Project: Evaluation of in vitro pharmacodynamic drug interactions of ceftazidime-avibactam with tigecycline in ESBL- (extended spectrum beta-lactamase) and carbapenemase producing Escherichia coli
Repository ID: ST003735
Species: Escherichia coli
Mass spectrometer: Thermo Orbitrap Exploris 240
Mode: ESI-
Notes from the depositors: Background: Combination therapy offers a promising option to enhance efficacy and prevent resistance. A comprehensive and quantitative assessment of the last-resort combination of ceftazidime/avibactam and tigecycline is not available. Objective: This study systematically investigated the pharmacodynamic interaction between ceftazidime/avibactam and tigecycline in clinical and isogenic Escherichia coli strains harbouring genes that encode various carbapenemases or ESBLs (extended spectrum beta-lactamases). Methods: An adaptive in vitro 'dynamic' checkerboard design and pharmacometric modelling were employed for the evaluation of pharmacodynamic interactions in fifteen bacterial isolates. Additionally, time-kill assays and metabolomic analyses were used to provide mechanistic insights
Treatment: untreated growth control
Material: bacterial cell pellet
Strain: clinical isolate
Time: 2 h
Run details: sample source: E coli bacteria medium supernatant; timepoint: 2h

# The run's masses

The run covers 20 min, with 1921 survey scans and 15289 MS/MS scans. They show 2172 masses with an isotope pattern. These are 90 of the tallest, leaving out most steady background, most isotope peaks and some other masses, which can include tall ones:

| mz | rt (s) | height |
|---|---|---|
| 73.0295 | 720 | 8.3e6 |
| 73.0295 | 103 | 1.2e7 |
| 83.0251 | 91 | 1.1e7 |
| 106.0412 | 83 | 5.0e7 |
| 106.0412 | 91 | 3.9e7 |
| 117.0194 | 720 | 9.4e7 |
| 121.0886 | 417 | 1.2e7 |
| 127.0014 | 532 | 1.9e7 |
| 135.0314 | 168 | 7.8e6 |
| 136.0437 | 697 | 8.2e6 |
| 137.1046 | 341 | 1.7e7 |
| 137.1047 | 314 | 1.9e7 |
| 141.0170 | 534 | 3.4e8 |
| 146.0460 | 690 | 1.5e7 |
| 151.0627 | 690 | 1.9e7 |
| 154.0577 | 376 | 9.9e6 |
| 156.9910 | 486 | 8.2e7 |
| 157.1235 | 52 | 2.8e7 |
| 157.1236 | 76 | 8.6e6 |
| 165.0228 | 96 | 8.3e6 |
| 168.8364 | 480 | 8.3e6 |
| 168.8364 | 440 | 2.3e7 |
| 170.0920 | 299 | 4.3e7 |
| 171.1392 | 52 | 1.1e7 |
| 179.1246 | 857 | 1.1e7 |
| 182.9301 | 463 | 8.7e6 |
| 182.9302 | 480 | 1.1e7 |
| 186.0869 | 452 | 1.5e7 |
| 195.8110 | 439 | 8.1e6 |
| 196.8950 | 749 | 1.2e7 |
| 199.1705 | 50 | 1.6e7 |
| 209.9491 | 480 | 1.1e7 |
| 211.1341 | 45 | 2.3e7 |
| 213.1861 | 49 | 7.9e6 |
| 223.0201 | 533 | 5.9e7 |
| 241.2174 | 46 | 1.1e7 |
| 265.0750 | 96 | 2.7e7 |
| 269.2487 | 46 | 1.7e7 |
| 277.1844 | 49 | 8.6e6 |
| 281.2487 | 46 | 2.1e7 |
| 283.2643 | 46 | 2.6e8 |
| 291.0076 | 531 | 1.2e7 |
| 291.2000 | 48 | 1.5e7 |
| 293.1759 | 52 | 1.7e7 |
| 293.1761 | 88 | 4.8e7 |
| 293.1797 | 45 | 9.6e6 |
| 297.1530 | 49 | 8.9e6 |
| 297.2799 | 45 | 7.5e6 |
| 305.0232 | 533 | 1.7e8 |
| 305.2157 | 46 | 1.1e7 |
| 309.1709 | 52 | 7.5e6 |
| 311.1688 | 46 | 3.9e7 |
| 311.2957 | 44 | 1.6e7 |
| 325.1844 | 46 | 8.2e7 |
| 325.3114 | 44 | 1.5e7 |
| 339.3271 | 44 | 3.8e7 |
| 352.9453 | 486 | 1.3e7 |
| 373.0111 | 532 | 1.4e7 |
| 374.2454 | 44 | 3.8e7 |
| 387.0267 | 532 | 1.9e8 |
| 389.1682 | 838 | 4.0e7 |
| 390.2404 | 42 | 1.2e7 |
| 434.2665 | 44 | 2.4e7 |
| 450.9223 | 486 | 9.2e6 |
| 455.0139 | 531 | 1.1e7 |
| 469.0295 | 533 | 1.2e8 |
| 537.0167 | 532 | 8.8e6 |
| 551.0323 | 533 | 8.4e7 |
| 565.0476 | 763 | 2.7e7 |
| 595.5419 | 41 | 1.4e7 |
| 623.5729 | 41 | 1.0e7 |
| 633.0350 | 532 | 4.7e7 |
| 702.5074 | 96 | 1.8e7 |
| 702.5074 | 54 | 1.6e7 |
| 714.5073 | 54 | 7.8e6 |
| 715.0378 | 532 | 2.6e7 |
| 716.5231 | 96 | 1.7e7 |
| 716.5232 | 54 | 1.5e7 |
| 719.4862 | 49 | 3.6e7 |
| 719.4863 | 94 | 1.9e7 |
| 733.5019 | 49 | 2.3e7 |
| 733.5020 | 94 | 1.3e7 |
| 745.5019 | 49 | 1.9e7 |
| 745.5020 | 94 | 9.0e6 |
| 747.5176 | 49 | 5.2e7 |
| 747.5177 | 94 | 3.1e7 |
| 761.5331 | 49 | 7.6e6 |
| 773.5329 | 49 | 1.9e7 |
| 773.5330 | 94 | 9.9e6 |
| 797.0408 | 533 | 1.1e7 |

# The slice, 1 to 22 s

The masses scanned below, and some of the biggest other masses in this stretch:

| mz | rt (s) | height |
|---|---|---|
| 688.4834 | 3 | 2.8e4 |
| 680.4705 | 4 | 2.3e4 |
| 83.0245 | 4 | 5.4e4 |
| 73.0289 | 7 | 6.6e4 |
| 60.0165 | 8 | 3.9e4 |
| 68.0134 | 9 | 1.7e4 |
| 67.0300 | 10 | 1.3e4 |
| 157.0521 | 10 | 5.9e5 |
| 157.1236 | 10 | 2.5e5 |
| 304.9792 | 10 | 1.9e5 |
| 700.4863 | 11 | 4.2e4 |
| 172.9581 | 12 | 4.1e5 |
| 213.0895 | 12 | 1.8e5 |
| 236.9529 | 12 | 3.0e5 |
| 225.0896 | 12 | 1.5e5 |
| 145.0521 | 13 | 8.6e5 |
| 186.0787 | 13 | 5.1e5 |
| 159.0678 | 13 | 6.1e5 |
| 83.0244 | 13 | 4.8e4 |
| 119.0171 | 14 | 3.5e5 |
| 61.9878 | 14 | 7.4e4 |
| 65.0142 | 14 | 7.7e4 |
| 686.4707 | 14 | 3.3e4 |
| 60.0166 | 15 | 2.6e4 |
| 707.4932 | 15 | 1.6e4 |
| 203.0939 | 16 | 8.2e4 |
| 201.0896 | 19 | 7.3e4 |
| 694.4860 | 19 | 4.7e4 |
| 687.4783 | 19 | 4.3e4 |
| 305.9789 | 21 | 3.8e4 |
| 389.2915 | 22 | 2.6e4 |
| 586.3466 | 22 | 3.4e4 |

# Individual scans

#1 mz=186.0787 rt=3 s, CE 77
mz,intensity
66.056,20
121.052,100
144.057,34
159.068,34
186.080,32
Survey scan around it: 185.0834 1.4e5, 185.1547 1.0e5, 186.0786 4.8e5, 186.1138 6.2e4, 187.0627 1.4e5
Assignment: C9H8N5-; most likely C9H9N5 as [M-H]-. No structure assigned.
Peaks: 121.052 = C5H5N4- (loss of C4H3N) | 144.057 = C8H6N3- (loss of CH2N2) | 159.068 = C8H7N4- (loss of HCN) | 186.080 = C9H8N5- (precursor)

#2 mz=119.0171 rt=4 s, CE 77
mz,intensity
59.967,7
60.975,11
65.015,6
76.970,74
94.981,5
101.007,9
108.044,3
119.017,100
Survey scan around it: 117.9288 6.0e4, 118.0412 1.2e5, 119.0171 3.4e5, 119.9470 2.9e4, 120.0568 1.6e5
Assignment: Best ion formula, uncertain: C4H7O2S-. Class: Sulfonyls.
Peaks: 60.975 = CHOS- (loss of C3H6O) | 76.970 = CHO2S- (loss of C3H6) | 101.007 = C4H5OS- (loss of H2O) | 119.017 = C4H7O2S- (precursor)

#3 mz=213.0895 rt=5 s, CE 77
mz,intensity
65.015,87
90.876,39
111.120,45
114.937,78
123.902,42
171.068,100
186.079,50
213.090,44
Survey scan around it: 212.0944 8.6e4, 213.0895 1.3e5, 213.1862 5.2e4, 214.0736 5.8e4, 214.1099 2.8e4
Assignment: C10H9N6-; most likely C10H10N6 as [M-H]-. No structure assigned. This scan alone may not settle the call.
Possible structures for C10H10N6 [M-H]- (probability): Cc1ccc2nc(N)nc-2c2[nH]c(N)nc12, p=7% | parazoanthoxanthin A, Cc1c2nc(N)nc-2ccc2[nH]c(N)nc12, p=6% | none of these, p=87%
Peaks: 65.015 = C3HN2- | 171.068 = C9H7N4- (loss of CH2N2) | 186.079 = C9H8N5- (loss of HCN) | 213.090 = C10H9N6- (precursor)

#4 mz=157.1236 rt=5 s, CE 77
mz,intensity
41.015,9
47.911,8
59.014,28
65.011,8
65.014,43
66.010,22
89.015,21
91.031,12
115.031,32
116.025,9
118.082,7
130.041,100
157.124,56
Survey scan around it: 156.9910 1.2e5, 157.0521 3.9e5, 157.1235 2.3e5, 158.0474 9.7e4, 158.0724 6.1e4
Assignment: C9H17O2-; most likely C9H18O2 as [M-H]-. No structure assigned. Some main peaks are unassigned, so the spectrum may be mixed. The spectrum may be mixed.

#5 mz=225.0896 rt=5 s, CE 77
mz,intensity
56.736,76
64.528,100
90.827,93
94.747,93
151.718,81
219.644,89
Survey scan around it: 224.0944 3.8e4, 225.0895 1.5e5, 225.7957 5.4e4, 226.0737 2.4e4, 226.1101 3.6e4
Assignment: The ion is C11H9N6-. This scan alone may not settle the call. Some main peaks are unassigned, so the spectrum may be mixed.

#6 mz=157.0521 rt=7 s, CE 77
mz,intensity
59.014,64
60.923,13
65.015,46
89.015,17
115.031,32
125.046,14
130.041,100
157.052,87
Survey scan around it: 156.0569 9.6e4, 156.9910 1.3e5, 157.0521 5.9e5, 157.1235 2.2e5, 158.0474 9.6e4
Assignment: C8H5N4-; most likely C8H6N4 as [M-H]-. No structure assigned.
Possible structures for C8H6N4 [M-H]- (probability): [3-(cyanoamino)phenyl]cyanamide, N#CNc1cccc(NC#N)c1, p=5% | [2-(cyanoamino)phenyl]cyanamide, N#CNc1ccccc1NC#N, p=5% | quinoxaline-2,3-diimine, N=C1N=c2ccccc2=NC1=N, p=5% | [4-(cyanoamino)phenyl]cyanamide, N#CNc1ccc(NC#N)cc1, p=4% | none of these, p=81%
Peaks: 65.015 = C3HN2- (loss of C5H4N2) | 130.041 = C7H4N3- (loss of HCN) | 157.052 = C8H5N4- (precursor)

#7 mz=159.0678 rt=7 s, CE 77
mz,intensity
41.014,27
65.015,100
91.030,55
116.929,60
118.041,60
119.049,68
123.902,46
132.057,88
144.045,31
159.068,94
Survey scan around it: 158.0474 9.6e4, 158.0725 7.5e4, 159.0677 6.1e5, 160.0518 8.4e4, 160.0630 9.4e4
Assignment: The ion is C8H7N4-.
Peaks: 65.015 = C3HN2- (loss of C5H6N2) | 91.030 = C5H3N2- (loss of C3H4N2) | 118.041 = C6H4N3- (loss of C2H3N) | 119.049 = C6H5N3-• | 132.057 = C7H6N3- (loss of HCN) | 144.045 = C7H4N4-• | 159.068 = C8H7N4- (precursor)

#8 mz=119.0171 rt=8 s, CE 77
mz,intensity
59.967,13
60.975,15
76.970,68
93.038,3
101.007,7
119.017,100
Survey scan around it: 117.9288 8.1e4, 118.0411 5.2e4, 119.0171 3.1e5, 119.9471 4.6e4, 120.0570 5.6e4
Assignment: Best ion formula, uncertain: C4H7O2S-. Class: Sulfonyls.
Peaks: 60.975 = CHOS- (loss of C3H6O) | 76.970 = CHO2S- (loss of C3H6) | 101.007 = C4H5OS- (loss of H2O) | 119.017 = C4H7O2S- (precursor)

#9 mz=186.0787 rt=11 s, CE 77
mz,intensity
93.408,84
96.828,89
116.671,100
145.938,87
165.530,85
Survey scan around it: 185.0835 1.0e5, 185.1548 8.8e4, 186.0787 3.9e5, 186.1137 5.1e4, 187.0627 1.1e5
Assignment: Best ion formula, uncertain: C9H8N5-. This scan alone may not settle the call. Some main peaks are unassigned, so the spectrum may be mixed.

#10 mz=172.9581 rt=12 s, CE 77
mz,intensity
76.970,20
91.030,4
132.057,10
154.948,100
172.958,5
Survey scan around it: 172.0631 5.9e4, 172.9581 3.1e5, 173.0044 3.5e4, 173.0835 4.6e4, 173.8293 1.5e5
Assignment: The ion is C2H5O5S2-. This scan alone may not settle the call.
Peaks: 76.970 = CHO2S- (loss of CH4O3S) | 154.948 = C2H3O4S2- (loss of H2O) | 172.958 = C2H5O5S2- (precursor)

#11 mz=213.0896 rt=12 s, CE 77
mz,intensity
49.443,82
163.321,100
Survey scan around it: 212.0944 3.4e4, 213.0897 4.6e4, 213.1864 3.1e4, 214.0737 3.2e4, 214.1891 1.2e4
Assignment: Best ion formula, uncertain: C10H9N6-. This scan alone may not settle the call. The spectrum may be mixed.

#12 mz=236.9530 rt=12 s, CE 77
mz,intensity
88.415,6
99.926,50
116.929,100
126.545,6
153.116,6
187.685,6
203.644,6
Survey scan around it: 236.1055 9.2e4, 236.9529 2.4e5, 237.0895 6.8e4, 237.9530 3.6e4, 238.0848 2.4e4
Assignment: Reads as inorganic or metal-containing ion. This scan alone may not settle the call.

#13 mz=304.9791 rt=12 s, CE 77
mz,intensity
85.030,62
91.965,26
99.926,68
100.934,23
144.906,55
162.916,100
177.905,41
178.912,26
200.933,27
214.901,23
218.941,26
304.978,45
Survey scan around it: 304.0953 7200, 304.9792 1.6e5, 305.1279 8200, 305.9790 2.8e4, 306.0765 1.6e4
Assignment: Reads as inorganic or metal-containing ion.

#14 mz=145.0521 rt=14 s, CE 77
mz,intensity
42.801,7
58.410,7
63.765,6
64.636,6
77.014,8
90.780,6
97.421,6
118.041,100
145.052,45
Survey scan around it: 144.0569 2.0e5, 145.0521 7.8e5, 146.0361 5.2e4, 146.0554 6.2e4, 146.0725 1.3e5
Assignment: C7H5N4-; most likely C7H6N4 as [M-H]-. No structure assigned.
Peaks: 77.014 = C4HN2- (loss of C3H4N2) | 118.041 = C6H4N3- (loss of HCN) | 145.052 = C7H5N4- (precursor)

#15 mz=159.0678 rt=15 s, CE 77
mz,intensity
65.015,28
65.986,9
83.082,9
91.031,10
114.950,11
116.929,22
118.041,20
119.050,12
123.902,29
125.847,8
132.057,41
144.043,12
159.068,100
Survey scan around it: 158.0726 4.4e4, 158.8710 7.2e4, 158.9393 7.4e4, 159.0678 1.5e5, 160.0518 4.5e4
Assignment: C8H7N4-; most likely C8H8N4 as [M-H]-. No structure assigned. The spectrum may be mixed.
Peaks: 65.015 = C3HN2- (loss of C5H6N2) | 91.031 = C5H3N2- (loss of C3H4N2) | 118.041 = C6H4N3- (loss of C2H3N) | 119.050 = C6H5N3-• | 132.057 = C7H6N3- (loss of HCN) | 144.043 = C7H4N4-• | 159.068 = C8H7N4- (precursor)

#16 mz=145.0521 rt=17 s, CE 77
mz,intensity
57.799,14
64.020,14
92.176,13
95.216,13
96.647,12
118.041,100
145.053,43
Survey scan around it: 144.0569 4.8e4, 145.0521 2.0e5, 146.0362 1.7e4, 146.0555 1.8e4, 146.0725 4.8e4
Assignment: C7H5N4-; most likely C7H6N4 as [M-H]-. No structure assigned.
Peaks: 64.020 = C4H2N- (loss of C3H3N3) | 118.041 = C6H4N3- (loss of HCN) | 145.053 = C7H5N4- (precursor)

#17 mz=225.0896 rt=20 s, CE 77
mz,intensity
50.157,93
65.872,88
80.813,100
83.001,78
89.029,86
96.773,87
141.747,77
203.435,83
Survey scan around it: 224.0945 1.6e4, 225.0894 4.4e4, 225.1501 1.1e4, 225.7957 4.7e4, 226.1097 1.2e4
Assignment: The ion is C11H9N6-. This scan alone may not settle the call. Some main peaks are unassigned, so the spectrum may be mixed.

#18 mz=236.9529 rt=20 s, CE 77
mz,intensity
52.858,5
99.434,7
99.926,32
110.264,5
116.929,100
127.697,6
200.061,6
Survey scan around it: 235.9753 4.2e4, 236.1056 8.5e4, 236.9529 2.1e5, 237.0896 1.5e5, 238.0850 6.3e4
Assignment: Reads as inorganic or metal-containing ion. This scan alone may not settle the call.

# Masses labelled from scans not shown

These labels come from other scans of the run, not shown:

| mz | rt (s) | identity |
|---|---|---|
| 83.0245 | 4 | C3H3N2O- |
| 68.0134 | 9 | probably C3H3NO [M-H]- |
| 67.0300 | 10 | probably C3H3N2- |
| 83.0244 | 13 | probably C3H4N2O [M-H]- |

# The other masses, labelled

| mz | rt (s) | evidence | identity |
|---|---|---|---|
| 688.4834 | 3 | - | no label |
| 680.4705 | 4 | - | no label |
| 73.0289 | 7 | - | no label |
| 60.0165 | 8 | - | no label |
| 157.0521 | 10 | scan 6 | probably C8H6N4 [M-H]- |
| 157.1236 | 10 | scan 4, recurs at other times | probably C9H18O2 [M-H]- (the spectrum may be mixed) (perhaps background, or a peak's tail) |
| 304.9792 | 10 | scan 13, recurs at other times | probably an inorganic or metal-containing ion (perhaps background, or a peak's tail) |
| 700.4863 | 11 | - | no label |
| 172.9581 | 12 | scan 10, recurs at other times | probably C2H5O5S2- (perhaps background, or a peak's tail) |
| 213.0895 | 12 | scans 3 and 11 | probably C10H10N6 [M-H]- |
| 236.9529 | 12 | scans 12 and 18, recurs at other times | probably an inorganic or metal-containing ion (perhaps background, or a peak's tail) |
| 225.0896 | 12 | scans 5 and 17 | probably C11H9N6- (the spectrum may be mixed) |
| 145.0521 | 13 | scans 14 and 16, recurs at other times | probably C7H6N4 [M-H]- (perhaps background, or a peak's tail) |
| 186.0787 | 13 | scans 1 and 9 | probably C9H9N5 [M-H]- |
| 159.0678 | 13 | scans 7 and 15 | probably C8H8N4 [M-H]- (the spectrum may be mixed) |
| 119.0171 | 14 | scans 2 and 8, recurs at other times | tentatively C4H7O2S- (perhaps background, or a peak's tail) |
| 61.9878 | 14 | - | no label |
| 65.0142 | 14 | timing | probably [M-H-H2O]- of the molecule that gives 83.0244 (C3H4N2O) |
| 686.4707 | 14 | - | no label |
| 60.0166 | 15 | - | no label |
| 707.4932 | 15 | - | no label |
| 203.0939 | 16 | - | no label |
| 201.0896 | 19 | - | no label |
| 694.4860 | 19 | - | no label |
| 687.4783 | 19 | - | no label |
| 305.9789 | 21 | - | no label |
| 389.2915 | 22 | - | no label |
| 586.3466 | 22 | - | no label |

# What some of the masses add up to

- At 13 s, 2 masses probably come from one molecule, C3H4N2O: 83.0244 [M-H]- and 65.0142 [M-H-H2O]-.